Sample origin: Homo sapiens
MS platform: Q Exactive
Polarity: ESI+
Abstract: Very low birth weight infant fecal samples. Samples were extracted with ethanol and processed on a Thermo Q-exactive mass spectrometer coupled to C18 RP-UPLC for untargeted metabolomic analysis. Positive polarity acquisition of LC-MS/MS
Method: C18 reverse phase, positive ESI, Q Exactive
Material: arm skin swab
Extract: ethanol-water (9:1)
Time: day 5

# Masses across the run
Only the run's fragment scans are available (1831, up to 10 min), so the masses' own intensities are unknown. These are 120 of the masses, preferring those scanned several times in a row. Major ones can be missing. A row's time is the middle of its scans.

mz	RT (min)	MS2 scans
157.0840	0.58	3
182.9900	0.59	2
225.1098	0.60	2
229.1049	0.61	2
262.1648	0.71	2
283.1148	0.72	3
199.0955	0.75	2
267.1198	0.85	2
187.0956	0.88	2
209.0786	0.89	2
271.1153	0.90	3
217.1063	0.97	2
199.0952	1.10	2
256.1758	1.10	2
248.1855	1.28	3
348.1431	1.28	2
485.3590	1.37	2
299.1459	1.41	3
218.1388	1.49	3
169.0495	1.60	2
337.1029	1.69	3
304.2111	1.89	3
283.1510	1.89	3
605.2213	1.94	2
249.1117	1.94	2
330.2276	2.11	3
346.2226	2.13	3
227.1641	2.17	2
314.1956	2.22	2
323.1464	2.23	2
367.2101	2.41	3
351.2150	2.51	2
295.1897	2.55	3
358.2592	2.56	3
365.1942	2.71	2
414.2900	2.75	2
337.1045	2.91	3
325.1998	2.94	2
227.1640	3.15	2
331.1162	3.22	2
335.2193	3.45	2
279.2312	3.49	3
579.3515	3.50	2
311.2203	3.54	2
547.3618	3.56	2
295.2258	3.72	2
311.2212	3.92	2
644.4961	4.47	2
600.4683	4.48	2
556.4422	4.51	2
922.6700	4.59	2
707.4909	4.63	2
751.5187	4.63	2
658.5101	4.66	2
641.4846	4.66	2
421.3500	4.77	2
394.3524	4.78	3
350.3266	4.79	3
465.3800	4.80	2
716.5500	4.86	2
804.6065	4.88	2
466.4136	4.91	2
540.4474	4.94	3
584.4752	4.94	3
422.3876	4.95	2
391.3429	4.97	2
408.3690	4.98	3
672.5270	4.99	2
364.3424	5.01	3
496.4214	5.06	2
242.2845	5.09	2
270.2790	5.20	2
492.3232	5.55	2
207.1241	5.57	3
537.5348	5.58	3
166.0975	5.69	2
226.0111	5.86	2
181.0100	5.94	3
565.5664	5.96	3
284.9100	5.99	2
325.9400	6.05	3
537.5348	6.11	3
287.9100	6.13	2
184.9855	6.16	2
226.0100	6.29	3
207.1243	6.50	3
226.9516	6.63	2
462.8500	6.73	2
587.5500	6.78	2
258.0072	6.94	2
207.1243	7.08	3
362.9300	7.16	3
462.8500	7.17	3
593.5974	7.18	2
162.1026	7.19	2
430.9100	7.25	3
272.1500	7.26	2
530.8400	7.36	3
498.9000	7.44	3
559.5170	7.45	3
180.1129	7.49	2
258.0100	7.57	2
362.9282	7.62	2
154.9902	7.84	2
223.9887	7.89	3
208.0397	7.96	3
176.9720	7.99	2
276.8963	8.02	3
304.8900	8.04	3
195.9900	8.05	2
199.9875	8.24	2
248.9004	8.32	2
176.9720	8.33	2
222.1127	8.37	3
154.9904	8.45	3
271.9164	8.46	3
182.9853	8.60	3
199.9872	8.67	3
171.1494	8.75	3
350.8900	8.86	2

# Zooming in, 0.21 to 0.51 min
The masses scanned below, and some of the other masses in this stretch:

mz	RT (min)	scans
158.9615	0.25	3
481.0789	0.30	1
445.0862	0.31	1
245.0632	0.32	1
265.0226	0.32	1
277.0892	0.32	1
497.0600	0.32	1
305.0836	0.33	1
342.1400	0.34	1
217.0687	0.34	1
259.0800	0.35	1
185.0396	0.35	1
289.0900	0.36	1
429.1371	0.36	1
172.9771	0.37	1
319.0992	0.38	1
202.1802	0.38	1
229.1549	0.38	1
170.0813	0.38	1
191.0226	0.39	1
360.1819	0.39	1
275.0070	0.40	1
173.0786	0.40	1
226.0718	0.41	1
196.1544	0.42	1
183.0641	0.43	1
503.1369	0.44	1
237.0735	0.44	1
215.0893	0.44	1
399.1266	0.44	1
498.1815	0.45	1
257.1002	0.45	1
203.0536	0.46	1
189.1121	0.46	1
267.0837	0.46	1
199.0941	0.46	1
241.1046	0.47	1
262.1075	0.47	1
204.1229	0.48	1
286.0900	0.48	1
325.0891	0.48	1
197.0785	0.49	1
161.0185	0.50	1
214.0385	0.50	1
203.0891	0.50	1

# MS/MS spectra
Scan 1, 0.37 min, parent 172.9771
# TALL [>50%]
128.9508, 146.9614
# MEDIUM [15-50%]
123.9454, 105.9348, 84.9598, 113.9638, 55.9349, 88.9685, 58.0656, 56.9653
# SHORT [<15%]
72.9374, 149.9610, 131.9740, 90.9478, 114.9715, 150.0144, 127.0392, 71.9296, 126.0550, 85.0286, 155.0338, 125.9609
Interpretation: Reads as inorganic or metal-containing ion. (p = 0.80)

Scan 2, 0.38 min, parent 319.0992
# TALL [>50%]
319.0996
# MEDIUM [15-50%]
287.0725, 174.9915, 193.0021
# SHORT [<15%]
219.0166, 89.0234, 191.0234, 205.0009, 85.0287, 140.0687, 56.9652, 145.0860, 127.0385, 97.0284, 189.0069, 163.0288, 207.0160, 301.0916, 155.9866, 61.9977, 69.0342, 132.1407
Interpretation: Mass differences fit CH4O to 287.0725. Tentative composition C11H20NaO9+. This scan alone may not settle the call.

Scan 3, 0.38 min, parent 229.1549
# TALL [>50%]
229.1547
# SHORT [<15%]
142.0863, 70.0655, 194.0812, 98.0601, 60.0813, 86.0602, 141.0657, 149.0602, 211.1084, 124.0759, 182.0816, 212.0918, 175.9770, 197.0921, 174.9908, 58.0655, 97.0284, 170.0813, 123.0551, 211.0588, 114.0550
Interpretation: [M]+ of C11H21N2O3, probably Tmap, CC(C(=O)N1CCCC1C(=O)[O-])[N+](C)(C)C. (p = 0.75).
Chance of each structure for C11H20N2O3 [M]+: Tmap, CC(C(=O)N1CCCC1C(=O)[O-])[N+](C)(C)C (75%); none of these (25%)

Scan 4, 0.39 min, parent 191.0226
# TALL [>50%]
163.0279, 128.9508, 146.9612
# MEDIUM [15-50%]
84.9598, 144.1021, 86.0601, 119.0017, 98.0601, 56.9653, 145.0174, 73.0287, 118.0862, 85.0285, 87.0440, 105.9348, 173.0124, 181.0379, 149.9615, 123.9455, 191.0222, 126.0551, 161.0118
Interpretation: Probably not a sample metabolite as such: calcium adduct ion, CaC5H11O5+. (p = 0.58)

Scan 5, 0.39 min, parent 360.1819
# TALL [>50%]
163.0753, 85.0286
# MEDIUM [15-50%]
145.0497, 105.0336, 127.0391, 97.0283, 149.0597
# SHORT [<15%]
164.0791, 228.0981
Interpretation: [M+NH4]+ of C20H22O5; a weak lead is Di(propylene glycol) dibenzoate, CC(COCC(C)OC(=O)c1ccccc1)OC(=O)c1ccccc1 or something close to it. (p = 0.59). Likely class: Benzene and substituted derivatives. This scan alone may not settle the call.
Chance of each structure for C20H22O5 [M+NH4]+: Di(propylene glycol) dibenzoate, CC(COCC(C)OC(=O)c1ccccc1)OC(=O)c1ccccc1 (26%); 2-(2-benzoyloxypropoxy)propyl benzoate, CC(COC(=O)c1ccccc1)OCC(C)OC(=O)c1ccccc1 (13%); 2-(1-benzoyloxypropan-2-yloxy)propyl benzoate, CC(COC(=O)c1ccccc1)OC(C)COC(=O)c1ccccc1 (7%); 3-(3-benzoyloxypropoxy)propyl benzoate, O=C(OCCCOCCCOC(=O)c1ccccc1)c1ccccc1 (4%); none of these (50%)

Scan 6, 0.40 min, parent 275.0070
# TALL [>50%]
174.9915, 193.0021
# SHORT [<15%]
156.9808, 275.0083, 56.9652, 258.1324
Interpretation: Reads as metal adduct ion. (p = 0.89)

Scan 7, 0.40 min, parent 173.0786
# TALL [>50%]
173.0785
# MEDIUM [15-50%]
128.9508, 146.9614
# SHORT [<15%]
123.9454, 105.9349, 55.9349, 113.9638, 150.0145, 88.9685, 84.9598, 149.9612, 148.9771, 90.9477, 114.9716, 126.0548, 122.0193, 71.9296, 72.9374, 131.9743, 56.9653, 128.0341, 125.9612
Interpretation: Tentative composition C6H14NaO4+. This scan alone may not settle the call.

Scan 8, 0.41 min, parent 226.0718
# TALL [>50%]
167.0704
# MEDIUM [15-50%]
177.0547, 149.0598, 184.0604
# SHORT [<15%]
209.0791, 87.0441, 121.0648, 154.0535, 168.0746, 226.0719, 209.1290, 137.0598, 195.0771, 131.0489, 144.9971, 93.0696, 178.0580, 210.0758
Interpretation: Mass differences fit C2H2O to 184.0604. Tentative composition C10H12NO5+. This scan alone may not settle the call. (p = 0.87)

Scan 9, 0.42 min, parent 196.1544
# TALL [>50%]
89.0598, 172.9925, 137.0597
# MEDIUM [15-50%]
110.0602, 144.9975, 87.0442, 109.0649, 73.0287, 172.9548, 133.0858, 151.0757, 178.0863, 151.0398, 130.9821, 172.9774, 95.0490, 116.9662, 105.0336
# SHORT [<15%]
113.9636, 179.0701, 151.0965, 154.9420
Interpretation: Mass differences fit C2H7N to 151.0965. Tentative composition C8H22NO4+.

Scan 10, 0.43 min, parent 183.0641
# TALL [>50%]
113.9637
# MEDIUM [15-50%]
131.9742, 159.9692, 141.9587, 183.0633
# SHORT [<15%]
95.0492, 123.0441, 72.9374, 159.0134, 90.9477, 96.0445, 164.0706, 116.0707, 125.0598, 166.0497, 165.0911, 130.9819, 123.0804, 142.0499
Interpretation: Mass differences fit C2H4O2 to 123.0441. Tentative composition C9H11O4+. This scan alone may not settle the call. Some main peaks are unassigned, so the spectrum may be mixed.

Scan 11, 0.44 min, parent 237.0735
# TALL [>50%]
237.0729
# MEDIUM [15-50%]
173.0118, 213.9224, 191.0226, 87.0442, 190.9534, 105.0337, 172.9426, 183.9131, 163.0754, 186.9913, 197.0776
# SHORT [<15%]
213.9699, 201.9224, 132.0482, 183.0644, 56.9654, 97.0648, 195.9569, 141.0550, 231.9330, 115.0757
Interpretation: Tentative composition C10H14NaO5+. Another ion of the same compound would help confirm this.

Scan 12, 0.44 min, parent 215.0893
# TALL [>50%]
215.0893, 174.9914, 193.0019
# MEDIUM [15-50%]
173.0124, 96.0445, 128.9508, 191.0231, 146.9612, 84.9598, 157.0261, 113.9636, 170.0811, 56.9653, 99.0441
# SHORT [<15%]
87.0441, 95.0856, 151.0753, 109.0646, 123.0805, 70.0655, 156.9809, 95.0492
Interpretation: By mass alone: 87.0441 C4H7O2+, 70.0655 C4H8N+.

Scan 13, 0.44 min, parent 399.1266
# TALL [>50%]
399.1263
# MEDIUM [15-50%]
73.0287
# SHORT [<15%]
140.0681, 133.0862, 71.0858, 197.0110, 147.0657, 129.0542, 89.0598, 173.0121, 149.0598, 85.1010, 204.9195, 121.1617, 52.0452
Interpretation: Tentative composition C16H24NaO10+. (p = 0.51)

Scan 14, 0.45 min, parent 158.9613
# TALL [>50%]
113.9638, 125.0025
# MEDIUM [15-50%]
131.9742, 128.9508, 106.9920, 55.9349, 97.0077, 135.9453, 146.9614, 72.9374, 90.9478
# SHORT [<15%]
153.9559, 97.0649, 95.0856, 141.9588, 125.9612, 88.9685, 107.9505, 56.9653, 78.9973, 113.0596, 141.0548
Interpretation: Reads as salt cluster ion. (p = 0.80)

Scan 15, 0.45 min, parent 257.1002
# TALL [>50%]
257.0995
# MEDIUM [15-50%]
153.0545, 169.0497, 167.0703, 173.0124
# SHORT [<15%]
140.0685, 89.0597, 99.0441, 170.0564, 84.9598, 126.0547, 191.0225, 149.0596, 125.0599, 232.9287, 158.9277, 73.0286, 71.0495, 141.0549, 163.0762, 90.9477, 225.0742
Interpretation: Tentative composition C10H18NaO6+. Another ion of the same compound would help confirm this. (p = 0.78)

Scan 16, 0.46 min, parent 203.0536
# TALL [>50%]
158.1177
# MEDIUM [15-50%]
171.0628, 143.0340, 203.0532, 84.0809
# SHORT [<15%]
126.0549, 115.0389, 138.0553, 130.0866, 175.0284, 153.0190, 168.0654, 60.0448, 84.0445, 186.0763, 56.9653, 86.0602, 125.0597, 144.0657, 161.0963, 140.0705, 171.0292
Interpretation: By mass alone: 138.0553 C7H8NO2+, 115.0389 C5H7O3+, 84.0445 C4H6NO+, 60.0448 C2H6NO+.

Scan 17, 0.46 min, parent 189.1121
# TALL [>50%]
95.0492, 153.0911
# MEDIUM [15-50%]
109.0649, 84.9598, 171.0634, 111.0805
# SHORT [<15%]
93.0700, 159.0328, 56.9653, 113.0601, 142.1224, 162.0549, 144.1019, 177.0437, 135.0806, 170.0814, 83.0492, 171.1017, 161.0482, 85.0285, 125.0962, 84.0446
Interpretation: Mass differences fit 2 H2O to 153.0911. Likely formula C9H16O4 ([M+H]+, ion C9H17O4+). (p = 0.80)

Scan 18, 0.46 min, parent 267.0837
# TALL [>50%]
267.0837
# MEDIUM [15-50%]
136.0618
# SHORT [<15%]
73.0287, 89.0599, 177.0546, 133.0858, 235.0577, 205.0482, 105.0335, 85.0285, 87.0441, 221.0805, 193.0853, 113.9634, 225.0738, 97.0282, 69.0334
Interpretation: Mass differences fit CH4O to 235.0577. Tentative composition C11H16NaO6+. This scan alone may not settle the call. (p = 0.74)

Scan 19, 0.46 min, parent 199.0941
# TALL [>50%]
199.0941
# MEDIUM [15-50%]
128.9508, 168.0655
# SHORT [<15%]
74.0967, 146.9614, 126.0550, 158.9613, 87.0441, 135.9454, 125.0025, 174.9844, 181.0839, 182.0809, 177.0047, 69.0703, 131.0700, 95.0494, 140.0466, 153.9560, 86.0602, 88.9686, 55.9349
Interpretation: Mass differences fit H2O to 181.0839. Peaks explained: 181.0839 C8H14NaO3+, 131.0700 C6H11O3+, 87.0441 C4H7O2+, 69.0703 C5H9+. Likely formula C8H16O4 ([M+Na]+, ion C8H16NaO4+).

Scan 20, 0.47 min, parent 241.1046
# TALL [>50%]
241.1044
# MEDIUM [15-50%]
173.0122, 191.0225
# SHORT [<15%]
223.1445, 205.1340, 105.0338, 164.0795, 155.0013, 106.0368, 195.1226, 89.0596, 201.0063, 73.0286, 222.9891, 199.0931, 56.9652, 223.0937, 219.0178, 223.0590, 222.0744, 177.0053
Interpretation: Tentative composition C10H18NaO5+. Another ion of the same compound would help confirm this.

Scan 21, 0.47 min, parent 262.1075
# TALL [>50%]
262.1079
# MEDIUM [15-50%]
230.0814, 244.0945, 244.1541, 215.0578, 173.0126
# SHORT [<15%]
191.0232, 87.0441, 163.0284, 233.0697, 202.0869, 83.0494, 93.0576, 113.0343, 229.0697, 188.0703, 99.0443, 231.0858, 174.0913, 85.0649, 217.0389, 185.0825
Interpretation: Mass differences fit CH4O to 230.0814. Assigned ions: 230.0814 C13H12NO3+, 87.0441 C4H7O2+. Likely formula C14H15NO4 ([M+H]+, ion C14H16NO4+).

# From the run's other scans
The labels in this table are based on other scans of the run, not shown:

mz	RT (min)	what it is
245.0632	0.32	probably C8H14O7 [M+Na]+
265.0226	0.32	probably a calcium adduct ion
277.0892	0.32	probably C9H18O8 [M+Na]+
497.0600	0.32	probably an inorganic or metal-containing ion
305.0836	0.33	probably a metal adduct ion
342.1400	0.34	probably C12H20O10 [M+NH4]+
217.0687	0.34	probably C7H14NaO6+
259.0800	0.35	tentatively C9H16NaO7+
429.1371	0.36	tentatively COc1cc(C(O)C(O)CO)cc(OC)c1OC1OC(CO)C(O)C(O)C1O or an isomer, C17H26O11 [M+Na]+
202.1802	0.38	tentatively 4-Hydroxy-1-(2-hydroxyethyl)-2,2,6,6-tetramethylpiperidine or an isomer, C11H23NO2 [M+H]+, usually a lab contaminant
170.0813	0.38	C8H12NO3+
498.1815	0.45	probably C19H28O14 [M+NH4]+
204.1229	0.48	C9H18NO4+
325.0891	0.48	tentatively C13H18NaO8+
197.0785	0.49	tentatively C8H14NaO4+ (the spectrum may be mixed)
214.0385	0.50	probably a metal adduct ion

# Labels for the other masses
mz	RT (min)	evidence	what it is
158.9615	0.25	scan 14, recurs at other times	probably a salt cluster ion (perhaps background, or a peak's tail)
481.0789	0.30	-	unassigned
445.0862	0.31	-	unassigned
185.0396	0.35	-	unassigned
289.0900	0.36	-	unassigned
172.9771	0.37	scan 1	probably an inorganic or metal-containing ion
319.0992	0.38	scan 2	tentatively C11H20NaO9+
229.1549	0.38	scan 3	likely Tmap, C11H21N2O3 [M]+
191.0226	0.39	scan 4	probably a calcium adduct ion
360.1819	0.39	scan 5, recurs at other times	tentatively Di(propylene glycol) dibenzoate or an isomer, C20H22O5 [M+NH4]+, usually a lab contaminant (perhaps background, or a peak's tail)
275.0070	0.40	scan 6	probably a metal adduct ion
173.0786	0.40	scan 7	tentatively C6H14NaO4+
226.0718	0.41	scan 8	tentatively C10H12NO5+
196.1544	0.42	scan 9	tentatively C8H22NO4+
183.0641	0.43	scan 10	tentatively C9H11O4+ (the spectrum may be mixed)
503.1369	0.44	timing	probably [M+Na]+ of the molecule that gives 498.1815 (C19H28O14)
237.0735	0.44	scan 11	tentatively C10H14NaO5+
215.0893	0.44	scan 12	unassigned
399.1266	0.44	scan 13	tentatively C16H24NaO10+
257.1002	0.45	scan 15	tentatively C10H18NaO6+
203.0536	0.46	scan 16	unassigned
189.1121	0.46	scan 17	probably C9H16O4 [M+H]+
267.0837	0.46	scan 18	tentatively C11H16NaO6+
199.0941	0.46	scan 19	probably C8H16O4 [M+Na]+
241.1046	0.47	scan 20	tentatively C10H18NaO5+
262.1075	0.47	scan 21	probably C14H15NO4 [M+H]+
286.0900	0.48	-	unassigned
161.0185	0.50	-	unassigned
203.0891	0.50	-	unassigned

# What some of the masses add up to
- At 0.45 min, 2 masses probably come from one molecule, C19H28O14: 498.1815 [M+NH4]+ and 503.1369 [M+Na]+.